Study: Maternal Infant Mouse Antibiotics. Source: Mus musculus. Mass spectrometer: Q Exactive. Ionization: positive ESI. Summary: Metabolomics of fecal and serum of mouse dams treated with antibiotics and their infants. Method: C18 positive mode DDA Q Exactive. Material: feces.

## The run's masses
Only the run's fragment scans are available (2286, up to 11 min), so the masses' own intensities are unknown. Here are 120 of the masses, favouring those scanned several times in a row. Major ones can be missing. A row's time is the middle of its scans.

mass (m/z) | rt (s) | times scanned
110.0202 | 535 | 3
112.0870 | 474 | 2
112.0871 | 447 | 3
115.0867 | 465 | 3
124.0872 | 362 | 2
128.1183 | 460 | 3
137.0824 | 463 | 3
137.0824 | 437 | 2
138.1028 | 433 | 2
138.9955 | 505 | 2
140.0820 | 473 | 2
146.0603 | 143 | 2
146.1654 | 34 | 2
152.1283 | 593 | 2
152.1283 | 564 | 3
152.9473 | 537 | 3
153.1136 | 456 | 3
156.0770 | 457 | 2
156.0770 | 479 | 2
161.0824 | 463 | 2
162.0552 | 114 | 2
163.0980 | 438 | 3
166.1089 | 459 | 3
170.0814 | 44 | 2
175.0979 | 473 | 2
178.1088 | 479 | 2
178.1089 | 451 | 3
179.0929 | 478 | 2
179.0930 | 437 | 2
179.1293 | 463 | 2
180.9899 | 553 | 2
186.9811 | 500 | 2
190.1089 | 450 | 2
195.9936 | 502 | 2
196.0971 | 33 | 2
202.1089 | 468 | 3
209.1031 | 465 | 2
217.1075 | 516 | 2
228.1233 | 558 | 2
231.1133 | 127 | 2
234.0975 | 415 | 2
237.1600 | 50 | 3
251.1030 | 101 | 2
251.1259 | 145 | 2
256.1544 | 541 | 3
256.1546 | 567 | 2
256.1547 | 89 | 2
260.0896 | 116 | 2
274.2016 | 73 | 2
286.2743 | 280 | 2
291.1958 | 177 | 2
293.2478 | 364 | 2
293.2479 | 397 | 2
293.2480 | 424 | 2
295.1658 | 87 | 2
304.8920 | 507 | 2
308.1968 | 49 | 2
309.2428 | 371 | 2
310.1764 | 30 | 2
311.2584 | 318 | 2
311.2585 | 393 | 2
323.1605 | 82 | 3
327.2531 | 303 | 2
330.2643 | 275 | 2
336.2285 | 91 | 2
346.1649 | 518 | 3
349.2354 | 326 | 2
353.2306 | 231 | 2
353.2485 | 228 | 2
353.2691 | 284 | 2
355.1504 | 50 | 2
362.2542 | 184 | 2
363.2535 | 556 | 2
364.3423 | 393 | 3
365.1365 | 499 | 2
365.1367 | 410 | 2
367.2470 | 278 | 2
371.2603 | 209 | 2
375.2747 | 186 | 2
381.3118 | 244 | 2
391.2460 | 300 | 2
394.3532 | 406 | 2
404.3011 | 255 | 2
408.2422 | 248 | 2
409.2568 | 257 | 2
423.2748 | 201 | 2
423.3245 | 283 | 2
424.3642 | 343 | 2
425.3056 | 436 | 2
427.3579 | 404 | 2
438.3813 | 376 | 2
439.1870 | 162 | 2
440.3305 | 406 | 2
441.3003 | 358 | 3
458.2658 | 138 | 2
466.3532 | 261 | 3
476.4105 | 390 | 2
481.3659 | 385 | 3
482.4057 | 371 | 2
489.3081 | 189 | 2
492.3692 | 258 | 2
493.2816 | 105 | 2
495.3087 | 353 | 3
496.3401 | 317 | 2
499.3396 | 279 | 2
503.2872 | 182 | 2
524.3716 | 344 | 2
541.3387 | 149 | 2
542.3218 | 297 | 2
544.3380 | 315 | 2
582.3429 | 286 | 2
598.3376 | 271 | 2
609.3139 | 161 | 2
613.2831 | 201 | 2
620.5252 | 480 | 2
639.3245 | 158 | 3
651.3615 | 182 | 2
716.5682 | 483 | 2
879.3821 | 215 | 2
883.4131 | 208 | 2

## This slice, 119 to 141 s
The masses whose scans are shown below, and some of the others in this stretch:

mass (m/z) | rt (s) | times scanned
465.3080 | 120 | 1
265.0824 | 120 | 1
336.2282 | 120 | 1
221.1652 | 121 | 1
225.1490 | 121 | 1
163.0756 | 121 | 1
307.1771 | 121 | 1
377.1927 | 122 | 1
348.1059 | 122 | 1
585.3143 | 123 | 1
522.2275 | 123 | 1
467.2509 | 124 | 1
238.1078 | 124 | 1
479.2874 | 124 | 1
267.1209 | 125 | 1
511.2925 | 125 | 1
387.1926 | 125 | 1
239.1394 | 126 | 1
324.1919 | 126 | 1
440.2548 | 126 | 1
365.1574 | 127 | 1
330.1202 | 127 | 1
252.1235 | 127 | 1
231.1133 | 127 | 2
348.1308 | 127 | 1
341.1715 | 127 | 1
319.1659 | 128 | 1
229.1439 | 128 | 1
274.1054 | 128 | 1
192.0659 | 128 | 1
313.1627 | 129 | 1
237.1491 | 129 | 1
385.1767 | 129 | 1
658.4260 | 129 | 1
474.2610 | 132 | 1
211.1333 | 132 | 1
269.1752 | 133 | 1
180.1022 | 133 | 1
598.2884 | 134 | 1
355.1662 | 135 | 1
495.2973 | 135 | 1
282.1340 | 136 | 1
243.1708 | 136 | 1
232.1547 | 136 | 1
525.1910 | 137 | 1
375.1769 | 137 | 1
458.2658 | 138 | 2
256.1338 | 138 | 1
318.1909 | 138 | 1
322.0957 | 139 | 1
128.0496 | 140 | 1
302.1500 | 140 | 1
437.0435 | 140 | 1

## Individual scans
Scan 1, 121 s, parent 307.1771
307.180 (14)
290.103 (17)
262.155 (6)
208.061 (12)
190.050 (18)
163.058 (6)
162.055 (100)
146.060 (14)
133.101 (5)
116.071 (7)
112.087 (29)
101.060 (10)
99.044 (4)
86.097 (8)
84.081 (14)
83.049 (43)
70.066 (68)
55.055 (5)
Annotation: Likely formula C15H22N4O3 ([M+H]+, ion C15H23N4O3+). A better scan would help confirm this.
Fragment ions: 307.180: C15H23N4O3+ precursor | 262.155: C14H20N3O2+ loss of CH3NO | 190.050: C10H8NO3+ | 162.055: C9H8NO2+ | 146.060: C9H8NO+ | 133.101: C10H13+ | 116.071: C5H10NO2+ | 112.087: C5H10N3+ | 101.060: C5H9O2+ | 86.097: C5H12N+ | 84.081: C5H10N+ | 83.049: C5H7O+ | 70.066: C4H8N+ | 55.055: C4H7+

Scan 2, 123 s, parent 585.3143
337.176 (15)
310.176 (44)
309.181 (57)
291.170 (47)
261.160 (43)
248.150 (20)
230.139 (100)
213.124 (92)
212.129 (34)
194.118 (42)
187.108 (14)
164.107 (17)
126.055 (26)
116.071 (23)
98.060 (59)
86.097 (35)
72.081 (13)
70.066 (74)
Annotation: Likely formula C27H44N4O10 ([M+H]+, ion C27H45N4O10+).
Candidates for C27H44N4O10 [M+H]+, with the chance of each: CC(C)CC(NCC(=O)C(O)C(O)C(O)CO)C(=O)N1CCCC1C(=O)N1CCCC1C(=O)N1CCCC1C(=O)O (in silico) 11% | CCC(C)C(NCC(=O)C(O)C(O)C(O)CO)C(=O)N1CCCC1C(=O)N1CCCC1C(=O)N1CCCC1C(=O)O (in silico) 3% | none of these 86%
Fragment ions: 337.176: C17H25N2O5+ | 310.176: C15H24N3O4+ | 309.181: C16H25N2O4+ | 291.170: C16H23N2O3+ | 261.160: C15H21N2O2+ | 248.150: C11H22NO5+ | 230.139: C11H20NO4+ | 213.124: C10H17N2O3+ | 212.129: C11H18NO3+ | 194.118: C11H16NO2+ | 187.108: C8H15N2O3+ | 164.107: C10H14NO+ | 126.055: C6H8NO2+ | 116.071: C5H10NO2+ | 98.060: C5H8NO+ | 86.097: C5H12N+ | 72.081: C4H10N+ | 70.066: C4H8N+

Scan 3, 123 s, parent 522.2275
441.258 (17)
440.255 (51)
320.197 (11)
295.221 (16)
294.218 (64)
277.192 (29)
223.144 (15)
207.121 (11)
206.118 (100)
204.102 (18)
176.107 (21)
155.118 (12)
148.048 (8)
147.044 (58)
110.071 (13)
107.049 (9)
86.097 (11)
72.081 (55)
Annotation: Fragments with one fitting formula: 155.118 C8H15N2O+, 110.071 C5H8N3+, 107.049 C7H7O+, 86.097 C5H12N+, 72.081 C4H10N+. Formula candidates: C25H36N3O7S+, score 0.44.

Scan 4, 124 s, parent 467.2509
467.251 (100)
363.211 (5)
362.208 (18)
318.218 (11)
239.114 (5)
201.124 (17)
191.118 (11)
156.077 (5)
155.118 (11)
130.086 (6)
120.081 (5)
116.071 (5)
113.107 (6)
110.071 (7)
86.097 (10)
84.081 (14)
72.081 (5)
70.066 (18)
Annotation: Likely formula C22H34N4O7 ([M+H]+, ion C22H35N4O7+). Class: Carboxylic acids and derivatives. A better scan would help confirm this.
Candidates for C22H34N4O7 [M+H]+, with the chance of each: CC(=O)NC(CCCCN=c1ccn(CCCCC(NC(C)=O)C(=O)O)c(C)c1O)C(=O)O 11% | none of these 89%
Fragment ions: 467.251: C22H35N4O7+ precursor | 362.208: C19H28N3O4+ | 318.218: C18H28N3O2+ | 239.114: C10H15N4O3+ | 201.124: C9H17N2O3+ | 191.118: C11H15N2O+ | 156.077: C6H10N3O2+ | 155.118: C8H15N2O+ | 130.086: C6H12NO2+ | 120.081: C8H10N+ | 116.071: C5H10NO2+ | 113.107: C6H13N2+ | 110.071: C5H8N3+ | 86.097: C5H12N+ | 84.081: C5H10N+ | 72.081: C4H10N+ | 70.066: C4H8N+

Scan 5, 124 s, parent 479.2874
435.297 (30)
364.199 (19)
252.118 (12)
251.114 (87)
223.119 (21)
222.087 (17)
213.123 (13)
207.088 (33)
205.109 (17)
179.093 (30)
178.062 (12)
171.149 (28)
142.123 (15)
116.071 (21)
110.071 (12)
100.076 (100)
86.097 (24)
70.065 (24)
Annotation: Losses from the precursor: CO2 to 435.297. Fragments with one fitting formula: 171.149 C9H19N2O+, 142.123 C8H16NO+, 116.071 C5H10NO2+, 110.071 C5H8N3+, 100.076 C5H10NO+, 86.097 C5H12N+, 70.065 C4H8N+. Formula candidates: C24H39N4O6+, score 0.16.

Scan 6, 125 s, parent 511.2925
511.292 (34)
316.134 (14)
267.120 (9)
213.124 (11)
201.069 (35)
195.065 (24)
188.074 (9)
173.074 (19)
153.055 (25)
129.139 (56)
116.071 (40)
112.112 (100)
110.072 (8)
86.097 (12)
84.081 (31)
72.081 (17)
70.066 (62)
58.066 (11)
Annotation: Best ion formula, uncertain: C28H39N4O5+. Another ion of the same compound would help confirm this.
Fragment ions: 511.292: C28H39N4O5+ precursor | 213.124: C10H17N2O3+ | 201.069: C16H9+ | 195.065: C10H11O4+ | 153.055: C8H9O3+ | 129.139: C7H17N2+ | 116.071: C5H10NO2+ | 112.112: C7H14N+ | 110.072: C5H8N3+ | 86.097: C5H12N+ | 84.081: C5H10N+ | 72.081: C4H10N+ | 70.066: C4H8N+ | 58.066: C3H8N+

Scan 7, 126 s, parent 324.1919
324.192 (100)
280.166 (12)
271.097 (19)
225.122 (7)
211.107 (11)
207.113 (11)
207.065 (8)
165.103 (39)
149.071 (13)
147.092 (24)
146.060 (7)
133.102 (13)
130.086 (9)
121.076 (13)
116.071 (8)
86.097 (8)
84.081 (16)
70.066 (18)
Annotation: Best ion formula, uncertain: C16H26N3O4+. A better scan would help confirm this.
Fragment ions: 324.192: C16H26N3O4+ precursor | 280.166: C14H22N3O3+ loss of C2H4O | 207.113: C11H15N2O2+ | 207.065: C11H11O4+ | 165.103: C9H13N2O+ | 149.071: C8H9N2O+ | 147.092: C9H11N2+ | 146.060: C9H8NO+ | 133.102: C10H13+ | 130.086: C6H12NO2+ | 121.076: C7H9N2+ | 116.071: C5H10NO2+ | 86.097: C5H12N+ | 84.081: C5H10N+ | 70.066: C4H8N+

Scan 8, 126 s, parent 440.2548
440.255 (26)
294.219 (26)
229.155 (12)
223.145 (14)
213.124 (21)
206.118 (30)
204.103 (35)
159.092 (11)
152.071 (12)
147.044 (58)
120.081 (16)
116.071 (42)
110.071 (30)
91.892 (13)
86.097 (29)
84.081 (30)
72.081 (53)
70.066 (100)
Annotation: Best ion formula, uncertain: C25H34N3O4+.
Candidates for C25H33N3O4 [M+H]+, with the chance of each: O=C(C=Cc1ccc(O)cc1)NCCCCNCCCNC(=O)CCc1ccc(O)cc1 (in silico) 9% | NCCCCN(CCCNC(=O)CCc1ccc(O)cc1)C(=O)C=Cc1ccc(O)cc1 (in silico) 3% | none of these 88%
Fragment ions: 440.255: C25H34N3O4+ precursor | 229.155: C11H21N2O3+ | 223.145: C12H19N2O2+ | 213.124: C10H17N2O3+ | 206.118: C12H16NO2+ | 204.103: C12H14NO2+ | 159.092: C10H11N2+ | 152.071: C8H10NO2+ | 147.044: C9H7O2+ | 120.081: C8H10N+ | 116.071: C5H10NO2+ | 110.071: C5H8N3+ | 86.097: C5H12N+ | 84.081: C5H10N+ | 72.081: C4H10N+ | 70.066: C4H8N+

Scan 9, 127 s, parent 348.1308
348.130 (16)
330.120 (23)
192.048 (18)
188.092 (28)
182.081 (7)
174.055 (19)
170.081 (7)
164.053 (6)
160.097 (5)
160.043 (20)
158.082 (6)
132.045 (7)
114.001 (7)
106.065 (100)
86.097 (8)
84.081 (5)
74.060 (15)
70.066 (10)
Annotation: Losses from the precursor: H2O to 330.120. Fragments with one fitting formula: 170.081 C8H12NO3+, 160.097 C7H14NO3+, 158.082 C7H12NO3+, 106.065 C7H8N+, 86.097 C5H12N+, 74.060 C3H8NO+, 70.066 C4H8N+.

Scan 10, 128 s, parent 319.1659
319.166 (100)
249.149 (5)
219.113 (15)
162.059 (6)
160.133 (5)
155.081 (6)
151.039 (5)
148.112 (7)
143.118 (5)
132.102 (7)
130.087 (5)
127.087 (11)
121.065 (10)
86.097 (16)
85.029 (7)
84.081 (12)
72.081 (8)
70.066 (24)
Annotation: Best ion formula, uncertain: C17H23N2O4+. Another ion of the same compound would help confirm this.
Fragment ions: 319.166: C17H23N2O4+ precursor | 249.149: C15H21O3+ loss of C2H2N2O | 219.113: C12H15N2O2+ | 160.133: C8H18NO2+ | 155.081: C7H11N2O2+ | 151.039: C8H7O3+ | 148.112: C10H14N+ | 143.118: C7H15N2O+ | 132.102: C6H14NO2+ | 130.087: C6H12NO2+ | 127.087: C6H11N2O+ | 121.065: C8H9O+ | 86.097: C5H12N+ | 85.029: C4H5O2+ | 84.081: C5H10N+ | 72.081: C4H10N+ | 70.066: C4H8N+

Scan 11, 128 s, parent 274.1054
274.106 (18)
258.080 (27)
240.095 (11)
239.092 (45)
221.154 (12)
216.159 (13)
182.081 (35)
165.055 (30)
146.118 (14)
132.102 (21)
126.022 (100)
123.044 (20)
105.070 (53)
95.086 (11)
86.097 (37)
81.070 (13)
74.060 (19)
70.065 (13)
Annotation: Likely formula C13H17NO4 ([M+Na]+, ion C13H17NNaO4+). Class: Carboxylic acids and derivatives. Another ion of the same compound would help confirm this.
Fragment ions: 274.106: C13H17NNaO4+ precursor | 182.081: C9H12NO3+ loss of C4H5NaO | 165.055: C9H9O3+ | 132.102: C6H14NO2+ | 123.044: C7H7O2+ | 105.070: C8H9+ | 95.086: C7H11+ | 86.097: C5H12N+ | 81.070: C6H9+ | 74.060: C3H8NO+ | 70.065: C4H8N+

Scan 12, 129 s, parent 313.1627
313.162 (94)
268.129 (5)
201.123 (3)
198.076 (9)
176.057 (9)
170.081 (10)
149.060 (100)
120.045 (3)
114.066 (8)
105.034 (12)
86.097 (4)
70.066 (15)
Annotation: Formula candidates: C12H21N6O4+, score 0.70. If right, neutral C12H20N6O4, [M+H]+. Under C12H21N6O4+: fragment formulas: 198.076 C9H12NO4+, 170.081 C8H12NO3+, 114.066 C4H8N3O+, 105.034 C7H5O+, 70.066 C4H8N+.

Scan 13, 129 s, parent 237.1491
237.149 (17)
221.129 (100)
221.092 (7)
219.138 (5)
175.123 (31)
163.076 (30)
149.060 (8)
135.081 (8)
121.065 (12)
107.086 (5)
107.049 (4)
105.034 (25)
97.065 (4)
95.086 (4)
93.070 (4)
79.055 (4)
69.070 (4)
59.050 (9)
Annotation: Likely formula C14H20O3 ([M+H]+, ion C14H21O3+). Much of the strong signal is not assigned to this ion.

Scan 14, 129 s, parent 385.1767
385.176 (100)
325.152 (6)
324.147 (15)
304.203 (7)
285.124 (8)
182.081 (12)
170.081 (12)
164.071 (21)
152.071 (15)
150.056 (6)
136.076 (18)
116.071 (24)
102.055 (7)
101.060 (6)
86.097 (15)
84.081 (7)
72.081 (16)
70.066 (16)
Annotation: Fragments with one fitting formula: 170.081 C8H12NO3+, 152.071 C8H10NO2+, 136.076 C8H10NO+, 116.071 C5H10NO2+, 102.055 C4H8NO2+, 101.060 C5H9O2+, 86.097 C5H12N+, 84.081 C5H10N+, 72.081 C4H10N+, 70.066 C4H8N+. Formula candidates: C21H25N2O5+, score 0.43.

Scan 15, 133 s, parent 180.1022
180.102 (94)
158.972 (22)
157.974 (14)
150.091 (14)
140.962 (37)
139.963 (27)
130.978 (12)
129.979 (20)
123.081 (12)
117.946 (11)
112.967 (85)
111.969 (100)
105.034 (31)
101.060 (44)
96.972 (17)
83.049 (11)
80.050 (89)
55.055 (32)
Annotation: Best ion formula, uncertain: C10H14NO2+. Much of the strong signal is not assigned to this ion.

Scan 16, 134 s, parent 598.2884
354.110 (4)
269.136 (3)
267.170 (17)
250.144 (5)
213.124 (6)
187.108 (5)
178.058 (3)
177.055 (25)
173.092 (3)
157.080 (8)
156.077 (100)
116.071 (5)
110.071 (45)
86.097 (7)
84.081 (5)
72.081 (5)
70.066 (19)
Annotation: Fragments with one fitting formula: 156.077 C6H10N3O2+, 110.071 C5H8N3+, 86.097 C5H12N+, 84.081 C5H10N+, 72.081 C4H10N+, 70.066 C4H8N+.

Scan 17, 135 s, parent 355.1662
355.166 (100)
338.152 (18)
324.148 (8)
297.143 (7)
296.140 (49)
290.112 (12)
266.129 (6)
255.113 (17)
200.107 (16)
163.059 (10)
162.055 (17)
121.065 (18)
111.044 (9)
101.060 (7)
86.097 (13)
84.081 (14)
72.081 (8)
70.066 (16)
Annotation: Fragments with one fitting formula: 121.065 C8H9O+, 111.044 C6H7O2+, 101.060 C5H9O2+, 86.097 C5H12N+, 84.081 C5H10N+, 72.081 C4H10N+, 70.066 C4H8N+.

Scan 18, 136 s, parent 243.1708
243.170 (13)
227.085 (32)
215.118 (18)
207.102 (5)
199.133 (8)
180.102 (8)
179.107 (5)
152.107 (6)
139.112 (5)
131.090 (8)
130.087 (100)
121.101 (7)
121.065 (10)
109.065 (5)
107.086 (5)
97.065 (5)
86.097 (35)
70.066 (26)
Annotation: Likely formula C12H22N2O3 ([M+H]+, ion C12H23N2O3+). Class: Carboxylic acids and derivatives. A better scan would help confirm this.
Fragment ions: 243.170: C12H23N2O3+ precursor | 199.133: C11H19O3+ loss of CH4N2 | 180.102: C10H14NO2+ | 179.107: C11H15O2+ | 152.107: C9H14NO+ loss of C3H9NO2 | 139.112: C9H15O+ | 130.087: C6H12NO2+ | 121.065: C8H9O+ | 109.065: C7H9O+ | 107.086: C8H11+ | 97.065: C6H9O+ | 86.097: C5H12N+ | 70.066: C4H8N+

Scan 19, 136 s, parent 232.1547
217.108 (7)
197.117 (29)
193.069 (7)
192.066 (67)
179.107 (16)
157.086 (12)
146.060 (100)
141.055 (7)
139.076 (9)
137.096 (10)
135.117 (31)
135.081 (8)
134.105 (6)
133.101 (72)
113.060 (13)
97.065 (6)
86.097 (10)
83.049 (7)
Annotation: Likely formula C11H18O4 ([M+NH4]+, ion C11H22NO4+).
Fragment ions: 197.117: C11H17O3+ loss of H2O + NH3 | 179.107: C11H15O2+ loss of 2 H2O + NH3 | 157.086: C8H13O3+ loss of C3H9NO | 139.076: C8H11O2+ | 137.096: C9H13O+ | 135.117: C10H15+ | 135.081: C9H11O+ | 133.101: C10H13+ | 113.060: C6H9O2+ | 97.065: C6H9O+ | 83.049: C5H7O+

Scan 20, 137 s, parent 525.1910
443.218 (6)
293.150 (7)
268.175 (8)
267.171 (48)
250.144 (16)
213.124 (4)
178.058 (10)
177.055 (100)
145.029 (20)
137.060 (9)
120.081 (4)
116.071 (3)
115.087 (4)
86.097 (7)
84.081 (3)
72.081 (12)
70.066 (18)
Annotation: Fragments with one fitting formula: 137.060 C8H9O2+, 86.097 C5H12N+, 72.081 C4H10N+, 70.066 C4H8N+. Formula candidates: C24H33N2O9S+, score 0.20.

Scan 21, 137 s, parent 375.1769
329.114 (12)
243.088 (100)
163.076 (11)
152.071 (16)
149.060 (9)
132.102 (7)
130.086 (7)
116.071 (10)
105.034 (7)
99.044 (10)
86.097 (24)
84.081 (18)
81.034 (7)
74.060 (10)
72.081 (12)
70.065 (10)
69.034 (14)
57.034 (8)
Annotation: Best ion formula, uncertain: C16H27N2O8+. The call may need more than this one scan.
Fragment ions: 163.076: C10H11O2+ | 152.071: C8H10NO2+ | 149.060: C9H9O2+ | 132.102: C6H14NO2+ | 130.086: C6H12NO2+ | 116.071: C5H10NO2+ | 105.034: C7H5O+ | 99.044: C5H7O2+ | 86.097: C5H12N+ | 84.081: C5H10N+ | 81.034: C5H5O+ | 74.060: C3H8NO+ | 72.081: C4H10N+ | 70.065: C4H8N+ | 69.034: C4H5O+ | 57.034: C3H5O+

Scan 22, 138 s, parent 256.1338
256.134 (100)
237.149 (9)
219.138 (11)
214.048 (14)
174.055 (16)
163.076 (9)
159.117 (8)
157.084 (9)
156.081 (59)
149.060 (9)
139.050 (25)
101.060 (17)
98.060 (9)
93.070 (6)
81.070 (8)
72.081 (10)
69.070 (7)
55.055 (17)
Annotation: Likely formula C16H18NO2 ([M]+, ion C16H18NO2+).
Candidates for C16H18NO2 [M]+, with the chance of each: O=C(O)CCCC[n+]1ccc(-c2ccccc2)cc1 (in silico) 20% | none of these 80%
Fragment ions: 256.134: C16H18NO2+ precursor | 174.055: C10H8NO2+ loss of C6H10 | 163.076: C10H11O2+ loss of C6H7N | 159.117: C12H15+ loss of C4H3NO2 | 156.081: C11H10N+ | 149.060: C9H9O2+ | 101.060: C5H9O2+ | 98.060: C5H8NO+ | 93.070: C7H9+ | 81.070: C6H9+ | 72.081: C4H10N+ | 69.070: C5H9+ | 55.055: C4H7+

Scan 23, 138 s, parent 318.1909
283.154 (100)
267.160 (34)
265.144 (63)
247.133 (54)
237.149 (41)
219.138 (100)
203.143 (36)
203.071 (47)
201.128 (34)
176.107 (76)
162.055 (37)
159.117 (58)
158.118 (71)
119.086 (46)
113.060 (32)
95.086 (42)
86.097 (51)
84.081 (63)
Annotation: Losses from the precursor: H2O + NH3 to 283.154. Formula candidates: C15H28NO6+, score 0.57. Under C15H28NO6+: assigned ions: 283.154 C15H23O5+, 265.144 C15H21O4+, 247.133 C15H19O3+, 237.149 C14H21O3+, 219.138 C14H19O2+, 203.143 C14H19O+, 201.128 C14H17O+, 162.055 C9H8NO2+, 159.117 C12H15+, 158.118 C8H16NO2+, 119.086 C9H11+, 113.060 C6H9O2+, 95.086 C7H11+, 86.097 C5H12N+, 84.081 C5H10N+.

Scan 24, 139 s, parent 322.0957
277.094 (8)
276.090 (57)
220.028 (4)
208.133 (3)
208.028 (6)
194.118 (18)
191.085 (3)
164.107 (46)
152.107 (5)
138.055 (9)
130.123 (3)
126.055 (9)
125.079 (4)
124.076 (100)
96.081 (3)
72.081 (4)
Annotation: Losses from the precursor: CH2O2 to 276.090. Formula candidates: C12H20NO7S+, score 0.80; C15H17ClN3O3+, score 0.18. If right, neutral C12H19NO7S, [M+H]+. Under C12H20NO7S+: assigned ions: 276.090 C11H18NO5S+, 220.028 C7H10NO5S+, 208.028 C6H10NO5S+, 194.118 C11H16NO2+, 164.107 C10H14NO+, 152.107 C9H14NO+, 138.055 C7H8NO2+, 126.055 C6H8NO2+, 124.076 C7H10NO+, 72.081 C4H10N+.

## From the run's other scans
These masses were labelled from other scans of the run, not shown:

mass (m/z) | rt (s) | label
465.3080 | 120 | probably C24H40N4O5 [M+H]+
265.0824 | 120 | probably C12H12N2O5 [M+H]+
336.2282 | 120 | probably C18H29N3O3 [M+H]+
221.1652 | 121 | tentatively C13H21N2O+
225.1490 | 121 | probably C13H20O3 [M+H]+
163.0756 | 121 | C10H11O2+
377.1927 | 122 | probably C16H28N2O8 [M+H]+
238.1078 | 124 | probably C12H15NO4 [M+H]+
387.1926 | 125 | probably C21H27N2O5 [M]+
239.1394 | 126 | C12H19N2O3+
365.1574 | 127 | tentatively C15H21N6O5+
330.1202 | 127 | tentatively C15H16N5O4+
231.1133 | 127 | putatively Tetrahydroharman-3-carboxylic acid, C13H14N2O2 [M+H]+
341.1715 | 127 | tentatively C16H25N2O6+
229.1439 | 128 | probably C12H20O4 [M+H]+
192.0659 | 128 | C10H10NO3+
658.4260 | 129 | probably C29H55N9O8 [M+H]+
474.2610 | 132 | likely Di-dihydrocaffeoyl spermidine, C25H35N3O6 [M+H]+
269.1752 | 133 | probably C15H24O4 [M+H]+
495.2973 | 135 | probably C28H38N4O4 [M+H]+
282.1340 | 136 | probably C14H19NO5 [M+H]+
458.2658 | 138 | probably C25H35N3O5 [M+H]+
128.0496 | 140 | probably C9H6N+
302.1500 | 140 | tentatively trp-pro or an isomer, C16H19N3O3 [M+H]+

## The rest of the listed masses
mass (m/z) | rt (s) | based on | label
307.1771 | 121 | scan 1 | probably C15H22N4O3 [M+H]+
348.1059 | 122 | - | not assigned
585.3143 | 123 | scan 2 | probably C27H44N4O10 [M+H]+
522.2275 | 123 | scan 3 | not assigned
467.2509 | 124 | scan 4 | probably C22H34N4O7 [M+H]+
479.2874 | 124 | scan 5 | not assigned
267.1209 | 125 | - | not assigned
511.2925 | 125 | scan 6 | tentatively C28H39N4O5+
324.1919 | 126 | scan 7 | tentatively C16H26N3O4+
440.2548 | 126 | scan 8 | tentatively C25H34N3O4+
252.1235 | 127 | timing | probably [M+H]+ of the molecule that gives 274.1054 (C13H17NO4)
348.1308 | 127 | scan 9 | not assigned
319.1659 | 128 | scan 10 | tentatively C17H23N2O4+
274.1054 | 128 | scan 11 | probably C13H17NO4 [M+Na]+
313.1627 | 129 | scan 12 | not assigned
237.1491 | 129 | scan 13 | probably C14H20O3 [M+H]+ (the spectrum may be mixed)
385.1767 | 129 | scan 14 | not assigned
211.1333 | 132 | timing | probably [M+H-H2O]+ of the molecule that gives 229.1439 (C12H20O4)
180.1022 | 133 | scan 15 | tentatively C10H14NO2+ (the spectrum may be mixed)
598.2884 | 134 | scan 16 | not assigned
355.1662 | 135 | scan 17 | not assigned
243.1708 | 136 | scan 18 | probably C12H22N2O3 [M+H]+
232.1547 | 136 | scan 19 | probably C11H18O4 [M+NH4]+
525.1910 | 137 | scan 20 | not assigned
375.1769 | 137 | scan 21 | tentatively C16H27N2O8+
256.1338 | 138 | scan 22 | probably C16H18NO2 [M]+
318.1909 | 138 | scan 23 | not assigned
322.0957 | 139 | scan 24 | not assigned
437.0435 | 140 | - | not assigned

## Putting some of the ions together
- At 128 s, 2 masses probably come from one molecule, C12H20O4: 229.1439 [M+H]+ and 211.1333 [M+H-H2O]+.
- At 128 s, 2 masses probably come from one molecule, C13H17NO4: 274.1054 [M+Na]+ and 252.1235 [M+H]+.